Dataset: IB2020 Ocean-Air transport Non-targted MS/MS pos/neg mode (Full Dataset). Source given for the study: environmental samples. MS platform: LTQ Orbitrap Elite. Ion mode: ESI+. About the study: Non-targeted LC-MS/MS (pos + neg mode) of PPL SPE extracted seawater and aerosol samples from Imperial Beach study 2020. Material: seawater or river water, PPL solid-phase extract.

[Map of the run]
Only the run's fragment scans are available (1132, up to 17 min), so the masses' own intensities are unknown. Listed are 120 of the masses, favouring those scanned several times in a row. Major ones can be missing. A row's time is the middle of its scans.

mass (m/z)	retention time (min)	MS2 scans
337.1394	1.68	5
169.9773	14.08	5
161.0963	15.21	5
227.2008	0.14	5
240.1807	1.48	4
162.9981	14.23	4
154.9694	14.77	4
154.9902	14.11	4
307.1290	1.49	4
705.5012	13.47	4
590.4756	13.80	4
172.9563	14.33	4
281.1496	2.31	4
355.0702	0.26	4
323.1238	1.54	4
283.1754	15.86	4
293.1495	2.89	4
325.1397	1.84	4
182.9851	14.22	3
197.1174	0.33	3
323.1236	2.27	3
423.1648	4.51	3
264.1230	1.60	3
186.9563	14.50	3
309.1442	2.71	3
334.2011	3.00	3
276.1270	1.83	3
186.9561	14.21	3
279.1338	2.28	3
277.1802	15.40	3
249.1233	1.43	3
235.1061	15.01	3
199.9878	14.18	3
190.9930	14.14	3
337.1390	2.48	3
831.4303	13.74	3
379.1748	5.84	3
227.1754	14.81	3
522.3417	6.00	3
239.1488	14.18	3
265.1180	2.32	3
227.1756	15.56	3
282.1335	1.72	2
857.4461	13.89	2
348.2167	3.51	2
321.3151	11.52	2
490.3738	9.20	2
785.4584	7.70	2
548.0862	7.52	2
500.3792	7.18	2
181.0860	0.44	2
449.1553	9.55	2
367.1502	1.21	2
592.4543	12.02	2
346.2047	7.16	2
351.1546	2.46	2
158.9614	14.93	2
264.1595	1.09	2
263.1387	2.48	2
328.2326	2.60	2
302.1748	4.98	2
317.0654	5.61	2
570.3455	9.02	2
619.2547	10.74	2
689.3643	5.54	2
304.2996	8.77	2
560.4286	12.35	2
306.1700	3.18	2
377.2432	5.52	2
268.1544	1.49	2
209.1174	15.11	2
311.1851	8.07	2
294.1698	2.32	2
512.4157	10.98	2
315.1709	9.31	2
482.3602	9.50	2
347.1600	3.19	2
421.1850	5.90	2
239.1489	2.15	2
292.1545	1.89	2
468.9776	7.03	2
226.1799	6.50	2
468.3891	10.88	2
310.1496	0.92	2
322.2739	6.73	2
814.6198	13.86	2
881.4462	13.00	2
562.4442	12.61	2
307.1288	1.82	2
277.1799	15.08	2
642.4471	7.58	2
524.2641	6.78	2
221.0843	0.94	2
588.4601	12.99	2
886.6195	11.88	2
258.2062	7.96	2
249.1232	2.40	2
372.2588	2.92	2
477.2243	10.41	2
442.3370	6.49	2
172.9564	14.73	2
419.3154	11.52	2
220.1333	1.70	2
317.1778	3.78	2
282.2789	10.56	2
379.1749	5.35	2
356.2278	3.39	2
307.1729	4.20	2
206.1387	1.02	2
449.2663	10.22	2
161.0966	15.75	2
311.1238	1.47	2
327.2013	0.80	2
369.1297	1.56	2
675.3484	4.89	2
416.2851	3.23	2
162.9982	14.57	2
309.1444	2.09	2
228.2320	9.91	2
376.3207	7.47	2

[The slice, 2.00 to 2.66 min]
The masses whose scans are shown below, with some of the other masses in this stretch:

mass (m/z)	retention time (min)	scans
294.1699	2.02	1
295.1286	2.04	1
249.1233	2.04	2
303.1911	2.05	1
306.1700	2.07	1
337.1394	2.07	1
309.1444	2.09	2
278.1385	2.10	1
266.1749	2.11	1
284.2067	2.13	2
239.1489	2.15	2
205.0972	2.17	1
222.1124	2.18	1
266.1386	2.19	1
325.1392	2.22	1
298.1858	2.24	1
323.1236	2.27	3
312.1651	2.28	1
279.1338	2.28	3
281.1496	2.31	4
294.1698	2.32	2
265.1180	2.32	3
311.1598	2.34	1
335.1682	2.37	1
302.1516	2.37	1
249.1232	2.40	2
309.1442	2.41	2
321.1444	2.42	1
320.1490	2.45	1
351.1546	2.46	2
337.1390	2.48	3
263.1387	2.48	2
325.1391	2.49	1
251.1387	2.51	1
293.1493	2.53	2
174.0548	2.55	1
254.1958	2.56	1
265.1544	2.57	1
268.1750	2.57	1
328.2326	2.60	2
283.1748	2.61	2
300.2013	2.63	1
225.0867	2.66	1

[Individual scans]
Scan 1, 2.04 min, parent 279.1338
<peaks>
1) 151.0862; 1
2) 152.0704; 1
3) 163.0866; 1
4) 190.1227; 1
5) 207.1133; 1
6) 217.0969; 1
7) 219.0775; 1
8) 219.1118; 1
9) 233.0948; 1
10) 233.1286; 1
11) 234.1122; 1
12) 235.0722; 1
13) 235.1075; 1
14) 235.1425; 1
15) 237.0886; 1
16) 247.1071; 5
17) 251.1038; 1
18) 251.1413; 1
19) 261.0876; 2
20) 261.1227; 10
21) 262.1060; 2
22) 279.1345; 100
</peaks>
Ion formula C14H19N2O4+; adduct and structure open.

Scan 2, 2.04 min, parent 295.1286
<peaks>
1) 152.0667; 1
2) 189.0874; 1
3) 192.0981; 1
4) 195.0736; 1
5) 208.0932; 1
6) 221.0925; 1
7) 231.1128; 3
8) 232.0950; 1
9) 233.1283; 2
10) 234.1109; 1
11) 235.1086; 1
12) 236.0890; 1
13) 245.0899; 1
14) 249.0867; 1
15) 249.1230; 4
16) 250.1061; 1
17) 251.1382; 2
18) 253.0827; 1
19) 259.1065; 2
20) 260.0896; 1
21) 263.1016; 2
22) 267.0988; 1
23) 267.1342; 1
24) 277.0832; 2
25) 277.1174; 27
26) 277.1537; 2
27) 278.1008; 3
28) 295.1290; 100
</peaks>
Ion formula C14H19N2O5+; adduct and structure open.

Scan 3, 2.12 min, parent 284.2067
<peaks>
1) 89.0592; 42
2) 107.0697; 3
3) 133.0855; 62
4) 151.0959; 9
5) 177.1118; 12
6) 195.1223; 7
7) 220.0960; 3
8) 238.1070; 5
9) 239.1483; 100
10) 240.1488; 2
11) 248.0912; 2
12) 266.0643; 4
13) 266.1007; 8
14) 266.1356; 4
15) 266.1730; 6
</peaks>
Ion C12H30NO6+, likely [M+NH4]+ of C12H26O6; structure open.
Chance of each structure for C12H26O6 [M+NH4]+: 0.51 3,6,9,12,15-Pentaoxaheptadecan-1-ol, CCOCCOCCOCCOCCOCCO; 0.49 not listed

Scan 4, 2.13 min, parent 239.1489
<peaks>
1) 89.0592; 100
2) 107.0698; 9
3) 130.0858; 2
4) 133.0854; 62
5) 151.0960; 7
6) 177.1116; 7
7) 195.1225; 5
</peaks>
Ion formula C10H23O6+; adduct and structure open. Class: Organooxygen compounds. May be an in-source fragment.

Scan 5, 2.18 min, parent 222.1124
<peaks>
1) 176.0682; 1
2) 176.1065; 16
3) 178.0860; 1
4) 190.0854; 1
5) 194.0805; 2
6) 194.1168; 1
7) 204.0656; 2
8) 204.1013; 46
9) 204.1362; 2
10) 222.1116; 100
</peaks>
Ion C12H16NO3+, likely [M+H]+ of C12H15NO3; structure open.

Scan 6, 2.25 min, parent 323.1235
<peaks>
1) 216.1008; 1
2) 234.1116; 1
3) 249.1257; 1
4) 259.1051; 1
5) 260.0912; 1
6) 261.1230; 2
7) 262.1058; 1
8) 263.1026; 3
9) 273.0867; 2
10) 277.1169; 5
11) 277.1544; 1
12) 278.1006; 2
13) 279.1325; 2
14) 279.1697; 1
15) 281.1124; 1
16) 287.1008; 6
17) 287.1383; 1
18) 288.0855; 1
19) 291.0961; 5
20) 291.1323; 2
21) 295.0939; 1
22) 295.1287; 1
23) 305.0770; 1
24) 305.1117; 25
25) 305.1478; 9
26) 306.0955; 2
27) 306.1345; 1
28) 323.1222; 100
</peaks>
Ion formula C15H19N2O6+; adduct and structure open.

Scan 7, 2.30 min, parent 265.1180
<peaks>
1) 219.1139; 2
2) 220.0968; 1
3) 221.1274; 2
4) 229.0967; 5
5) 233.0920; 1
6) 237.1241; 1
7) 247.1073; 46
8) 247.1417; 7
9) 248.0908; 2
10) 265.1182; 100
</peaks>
Ion formula C13H17N2O4+; adduct and structure open.

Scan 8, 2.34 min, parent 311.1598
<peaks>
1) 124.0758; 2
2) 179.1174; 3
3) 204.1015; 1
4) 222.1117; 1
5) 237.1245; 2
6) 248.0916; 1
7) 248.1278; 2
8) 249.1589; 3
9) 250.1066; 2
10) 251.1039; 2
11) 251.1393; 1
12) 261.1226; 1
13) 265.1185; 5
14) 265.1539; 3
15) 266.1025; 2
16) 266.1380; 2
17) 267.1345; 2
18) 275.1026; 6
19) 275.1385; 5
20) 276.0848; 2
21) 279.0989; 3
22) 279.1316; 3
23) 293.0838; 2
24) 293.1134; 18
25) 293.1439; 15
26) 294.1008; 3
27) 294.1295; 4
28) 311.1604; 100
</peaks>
Neutral losses: CH4O to 279.1316, 2 H2O to 275.1385, CH2O2 to 265.1539, C5H8O4 to 179.1174. Best ion formula, uncertain: C15H23N2O5+. Another ion of the same compound would help confirm this.

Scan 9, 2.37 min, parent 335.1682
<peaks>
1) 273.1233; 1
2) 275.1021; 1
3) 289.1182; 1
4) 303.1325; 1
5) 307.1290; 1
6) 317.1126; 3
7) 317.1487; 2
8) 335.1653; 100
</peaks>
Ion formula C13H28NaO8+; adduct and structure open. Another ion of the same compound would help confirm this.

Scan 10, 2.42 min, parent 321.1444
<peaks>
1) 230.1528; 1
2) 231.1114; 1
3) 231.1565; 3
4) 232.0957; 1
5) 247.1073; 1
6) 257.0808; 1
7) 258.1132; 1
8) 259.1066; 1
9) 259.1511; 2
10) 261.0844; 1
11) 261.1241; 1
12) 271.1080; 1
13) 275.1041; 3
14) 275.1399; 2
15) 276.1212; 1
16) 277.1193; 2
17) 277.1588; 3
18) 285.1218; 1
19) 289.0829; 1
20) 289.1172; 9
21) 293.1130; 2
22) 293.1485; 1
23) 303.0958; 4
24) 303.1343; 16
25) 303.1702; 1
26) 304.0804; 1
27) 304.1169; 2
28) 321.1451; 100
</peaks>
Neutral losses: CH4O to 289.1172. Best ion formula, uncertain: C16H21N2O5+. Another ion of the same compound would help confirm this.

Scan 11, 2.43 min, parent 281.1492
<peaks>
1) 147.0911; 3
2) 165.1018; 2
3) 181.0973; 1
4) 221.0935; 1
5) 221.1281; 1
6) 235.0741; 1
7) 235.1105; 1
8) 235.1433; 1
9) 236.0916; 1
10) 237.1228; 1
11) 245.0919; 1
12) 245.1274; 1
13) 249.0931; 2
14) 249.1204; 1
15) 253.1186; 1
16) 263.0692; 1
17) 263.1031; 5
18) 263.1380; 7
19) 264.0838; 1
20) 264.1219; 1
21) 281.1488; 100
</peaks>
Neutral losses: NH3 to 264.1219, H2O to 263.1380. Best ion formula, uncertain: C14H21N2O4+.

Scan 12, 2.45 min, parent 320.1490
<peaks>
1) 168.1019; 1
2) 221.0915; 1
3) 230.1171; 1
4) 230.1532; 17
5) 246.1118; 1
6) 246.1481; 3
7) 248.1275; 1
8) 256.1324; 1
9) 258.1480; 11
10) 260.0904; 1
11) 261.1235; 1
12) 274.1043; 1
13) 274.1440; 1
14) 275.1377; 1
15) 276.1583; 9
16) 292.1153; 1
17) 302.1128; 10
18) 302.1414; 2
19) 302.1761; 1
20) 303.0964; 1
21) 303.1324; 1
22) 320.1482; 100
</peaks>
Ion formula C17H22NO5+; adduct and structure open.

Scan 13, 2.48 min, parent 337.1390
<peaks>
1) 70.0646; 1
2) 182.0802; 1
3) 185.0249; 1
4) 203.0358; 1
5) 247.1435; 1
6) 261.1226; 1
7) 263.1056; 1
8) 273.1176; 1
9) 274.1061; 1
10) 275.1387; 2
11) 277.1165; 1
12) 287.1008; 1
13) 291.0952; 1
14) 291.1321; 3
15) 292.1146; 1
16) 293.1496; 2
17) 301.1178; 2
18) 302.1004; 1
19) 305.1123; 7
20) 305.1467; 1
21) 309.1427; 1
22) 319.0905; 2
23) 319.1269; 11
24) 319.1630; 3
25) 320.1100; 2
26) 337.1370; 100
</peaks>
Best ion formula, uncertain: C16H21N2O6+.

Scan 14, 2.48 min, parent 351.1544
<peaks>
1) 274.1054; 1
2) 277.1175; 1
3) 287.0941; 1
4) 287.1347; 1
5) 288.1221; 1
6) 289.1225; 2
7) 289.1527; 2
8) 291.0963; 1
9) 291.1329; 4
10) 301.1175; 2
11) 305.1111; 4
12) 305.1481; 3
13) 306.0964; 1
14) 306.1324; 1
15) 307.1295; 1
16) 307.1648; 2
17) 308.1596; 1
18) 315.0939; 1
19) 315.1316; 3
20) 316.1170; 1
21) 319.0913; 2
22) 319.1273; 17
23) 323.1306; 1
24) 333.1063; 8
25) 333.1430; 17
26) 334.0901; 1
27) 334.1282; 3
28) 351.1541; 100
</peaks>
Neutral losses: H2O to 333.1430, CH4O to 319.1273, C2H6O to 305.1111, C2H4O2 to 291.1329. Best ion formula, uncertain: C17H23N2O6+.

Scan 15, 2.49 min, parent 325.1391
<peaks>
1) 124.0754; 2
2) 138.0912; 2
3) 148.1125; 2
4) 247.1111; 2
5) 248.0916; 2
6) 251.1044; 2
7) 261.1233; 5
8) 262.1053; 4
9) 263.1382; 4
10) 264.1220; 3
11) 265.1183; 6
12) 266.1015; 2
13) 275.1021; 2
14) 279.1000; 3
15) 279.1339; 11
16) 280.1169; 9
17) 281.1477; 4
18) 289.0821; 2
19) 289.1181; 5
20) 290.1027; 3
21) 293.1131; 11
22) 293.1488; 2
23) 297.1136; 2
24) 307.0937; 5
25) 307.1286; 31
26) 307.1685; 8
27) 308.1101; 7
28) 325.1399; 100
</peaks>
Ion C15H21N2O6+, likely [M+H]+ of C15H20N2O6; structure open.

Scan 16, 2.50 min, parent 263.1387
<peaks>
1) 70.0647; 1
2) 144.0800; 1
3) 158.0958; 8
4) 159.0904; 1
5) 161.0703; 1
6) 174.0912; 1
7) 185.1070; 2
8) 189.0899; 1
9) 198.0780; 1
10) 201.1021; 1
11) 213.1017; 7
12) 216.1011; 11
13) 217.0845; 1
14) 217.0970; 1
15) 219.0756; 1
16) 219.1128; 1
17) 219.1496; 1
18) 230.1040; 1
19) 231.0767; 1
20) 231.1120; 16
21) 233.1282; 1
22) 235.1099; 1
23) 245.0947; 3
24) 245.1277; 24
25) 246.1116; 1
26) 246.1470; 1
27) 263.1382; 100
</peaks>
Ion formula C14H19N2O3+; adduct and structure open.

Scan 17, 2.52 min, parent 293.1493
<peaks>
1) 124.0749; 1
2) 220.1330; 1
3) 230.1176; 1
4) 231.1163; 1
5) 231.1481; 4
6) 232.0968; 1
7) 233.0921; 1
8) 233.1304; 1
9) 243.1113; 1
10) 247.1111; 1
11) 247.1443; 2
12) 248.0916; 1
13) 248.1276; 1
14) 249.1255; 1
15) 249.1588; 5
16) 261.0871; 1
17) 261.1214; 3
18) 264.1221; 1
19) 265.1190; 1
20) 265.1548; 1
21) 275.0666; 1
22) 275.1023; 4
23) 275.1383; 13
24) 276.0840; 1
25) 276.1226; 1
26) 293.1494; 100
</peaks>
Ion formula C15H21N2O4+; adduct and structure open.

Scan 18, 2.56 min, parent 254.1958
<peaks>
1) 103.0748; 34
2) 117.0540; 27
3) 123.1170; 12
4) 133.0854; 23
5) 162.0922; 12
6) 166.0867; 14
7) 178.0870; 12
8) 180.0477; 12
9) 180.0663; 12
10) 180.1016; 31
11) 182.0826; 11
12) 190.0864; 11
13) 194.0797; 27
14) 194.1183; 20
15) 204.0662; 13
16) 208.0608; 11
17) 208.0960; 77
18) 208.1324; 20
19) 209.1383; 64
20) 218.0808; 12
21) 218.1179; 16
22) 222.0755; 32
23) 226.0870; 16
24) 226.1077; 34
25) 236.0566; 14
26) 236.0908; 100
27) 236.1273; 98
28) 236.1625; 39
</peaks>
Neutral losses: C2H7N to 209.1383. Best ion formula, uncertain: C11H28NO5+. This scan alone may not settle the call.

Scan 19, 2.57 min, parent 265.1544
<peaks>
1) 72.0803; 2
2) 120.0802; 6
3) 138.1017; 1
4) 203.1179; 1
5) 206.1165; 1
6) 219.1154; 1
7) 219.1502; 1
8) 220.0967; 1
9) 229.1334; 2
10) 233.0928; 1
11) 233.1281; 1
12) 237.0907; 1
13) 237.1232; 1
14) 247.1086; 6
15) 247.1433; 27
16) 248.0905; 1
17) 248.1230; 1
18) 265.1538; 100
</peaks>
Ion formula C14H21N2O3+; adduct and structure open.
Chance of each structure for C14H20N2O3 [M+H]+: 0.05 CC(C)C(NC(=O)CNCc1ccccc1)C(=O)O; 0.04 Phenylalanylvaline, CC(C)C(NC(=O)C(N)Cc1ccccc1)C(=O)O; 0.04 Valylphenylalanine, CC(C)C(N)C(=O)NC(Cc1ccccc1)C(=O)O; 0.87 not listed

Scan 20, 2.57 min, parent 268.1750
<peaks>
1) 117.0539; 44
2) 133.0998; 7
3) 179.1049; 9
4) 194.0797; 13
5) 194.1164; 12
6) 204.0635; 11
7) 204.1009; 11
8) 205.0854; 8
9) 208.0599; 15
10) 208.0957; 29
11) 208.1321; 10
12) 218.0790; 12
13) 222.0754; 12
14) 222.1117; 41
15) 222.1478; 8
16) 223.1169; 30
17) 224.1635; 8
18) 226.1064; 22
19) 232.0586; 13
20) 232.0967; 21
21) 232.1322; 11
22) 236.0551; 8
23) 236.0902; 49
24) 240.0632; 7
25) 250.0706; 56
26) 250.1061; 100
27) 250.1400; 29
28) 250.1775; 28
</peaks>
Neutral losses: C2H7N to 223.1169. Ion formula C11H26NO6+; adduct and structure open. This scan alone may not settle the call.

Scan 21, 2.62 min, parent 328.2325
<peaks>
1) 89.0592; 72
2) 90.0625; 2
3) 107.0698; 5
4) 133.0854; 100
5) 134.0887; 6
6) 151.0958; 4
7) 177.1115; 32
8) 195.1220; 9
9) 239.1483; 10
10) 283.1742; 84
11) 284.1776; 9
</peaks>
Neutral losses: C2H7N to 283.1742. Tentatively CCOCCOCCOCCOCCOCCOCCO (C14H30O7, [M+NH4]+).
Chance of each structure for C14H30O7 [M+NH4]+: 0.62 CCOCCOCCOCCOCCOCCOCCO; 0.38 not listed

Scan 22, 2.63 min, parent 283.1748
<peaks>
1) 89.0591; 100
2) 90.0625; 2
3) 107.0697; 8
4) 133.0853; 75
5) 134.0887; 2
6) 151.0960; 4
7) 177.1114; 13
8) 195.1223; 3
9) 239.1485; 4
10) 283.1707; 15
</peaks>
Putatively Hexaethylene glycol (C12H26O7, [M+H]+): OCCOCCOCCOCCOCCOCCO

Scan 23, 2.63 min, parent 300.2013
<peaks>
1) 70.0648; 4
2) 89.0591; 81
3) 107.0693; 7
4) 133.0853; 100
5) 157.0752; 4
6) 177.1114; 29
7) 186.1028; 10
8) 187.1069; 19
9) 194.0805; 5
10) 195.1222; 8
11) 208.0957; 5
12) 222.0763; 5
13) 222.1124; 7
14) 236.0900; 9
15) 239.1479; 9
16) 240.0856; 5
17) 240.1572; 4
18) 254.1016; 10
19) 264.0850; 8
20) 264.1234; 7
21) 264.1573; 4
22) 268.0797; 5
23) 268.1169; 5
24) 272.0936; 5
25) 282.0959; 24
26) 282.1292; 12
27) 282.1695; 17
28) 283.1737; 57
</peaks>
Elutes with scan 22, and together they fit one molecule, C12H26O7, as [M+H]+ there and [M+NH4]+ here. Neutral losses: NH3 to 283.1737. Tentatively Hexaethylene glycol, OCCOCCOCCOCCOCCOCCO or a related isomer (C12H26O7, [M+NH4]+). This scan alone may not settle the call.
Chance of each structure for C12H26O7 [M+NH4]+: 0.24 Hexaethylene glycol, OCCOCCOCCOCCOCCOCCO; 0.76 not listed

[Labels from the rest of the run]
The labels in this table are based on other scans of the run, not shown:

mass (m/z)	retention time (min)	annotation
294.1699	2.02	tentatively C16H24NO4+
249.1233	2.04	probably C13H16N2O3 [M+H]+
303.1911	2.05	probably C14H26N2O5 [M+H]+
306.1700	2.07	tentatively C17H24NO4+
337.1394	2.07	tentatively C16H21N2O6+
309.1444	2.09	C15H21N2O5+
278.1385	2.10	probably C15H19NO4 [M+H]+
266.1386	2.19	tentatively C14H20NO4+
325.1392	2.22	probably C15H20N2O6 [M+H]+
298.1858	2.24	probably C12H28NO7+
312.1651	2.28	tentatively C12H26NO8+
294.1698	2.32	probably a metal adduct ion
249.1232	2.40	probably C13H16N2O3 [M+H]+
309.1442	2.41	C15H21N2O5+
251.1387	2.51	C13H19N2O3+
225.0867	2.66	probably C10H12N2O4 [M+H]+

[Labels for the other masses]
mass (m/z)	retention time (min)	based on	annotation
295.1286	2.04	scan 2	C14H19N2O5+
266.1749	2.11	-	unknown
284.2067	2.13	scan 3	probably C12H26O6 [M+NH4]+, in a PEG-type series, so probably a contaminant
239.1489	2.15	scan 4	C10H23O6+, in a PEG-type series, so probably a contaminant
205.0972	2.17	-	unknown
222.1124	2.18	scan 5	probably C12H15NO3 [M+H]+
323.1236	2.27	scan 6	C15H19N2O6+
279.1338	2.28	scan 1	C14H19N2O4+
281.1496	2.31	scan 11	tentatively C14H21N2O4+
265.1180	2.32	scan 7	C13H17N2O4+
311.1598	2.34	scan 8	tentatively C15H23N2O5+
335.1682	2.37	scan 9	probably C13H28NaO8+
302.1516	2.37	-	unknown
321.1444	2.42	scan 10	tentatively C16H21N2O5+
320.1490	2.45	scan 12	C17H22NO5+
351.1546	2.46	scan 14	tentatively C17H23N2O6+
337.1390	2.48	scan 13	tentatively C16H21N2O6+
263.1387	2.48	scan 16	C14H19N2O3+
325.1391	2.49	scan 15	probably C15H20N2O6 [M+H]+
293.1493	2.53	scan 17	C15H21N2O4+
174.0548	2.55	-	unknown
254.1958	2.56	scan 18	tentatively C11H28NO5+
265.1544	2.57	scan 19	C14H21N2O3+
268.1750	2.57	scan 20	probably C11H26NO6+
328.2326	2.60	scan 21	tentatively CCOCCOCCOCCOCCOCCOCCO, C14H30O7 [M+NH4]+, usually a lab contaminant
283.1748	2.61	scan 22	putatively Hexaethylene glycol, C12H26O7 [M+H]+, usually a lab contaminant
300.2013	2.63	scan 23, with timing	probably [M+NH4]+ of the molecule that gives 283.1748 (putatively Hexaethylene glycol), usually a lab contaminant

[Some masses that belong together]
- At 2.61 min, 2 masses probably come from one molecule, putatively Hexaethylene glycol (C12H26O7), usually a lab contaminant: 283.1748 [M+H]+ and 300.2013 [M+NH4]+.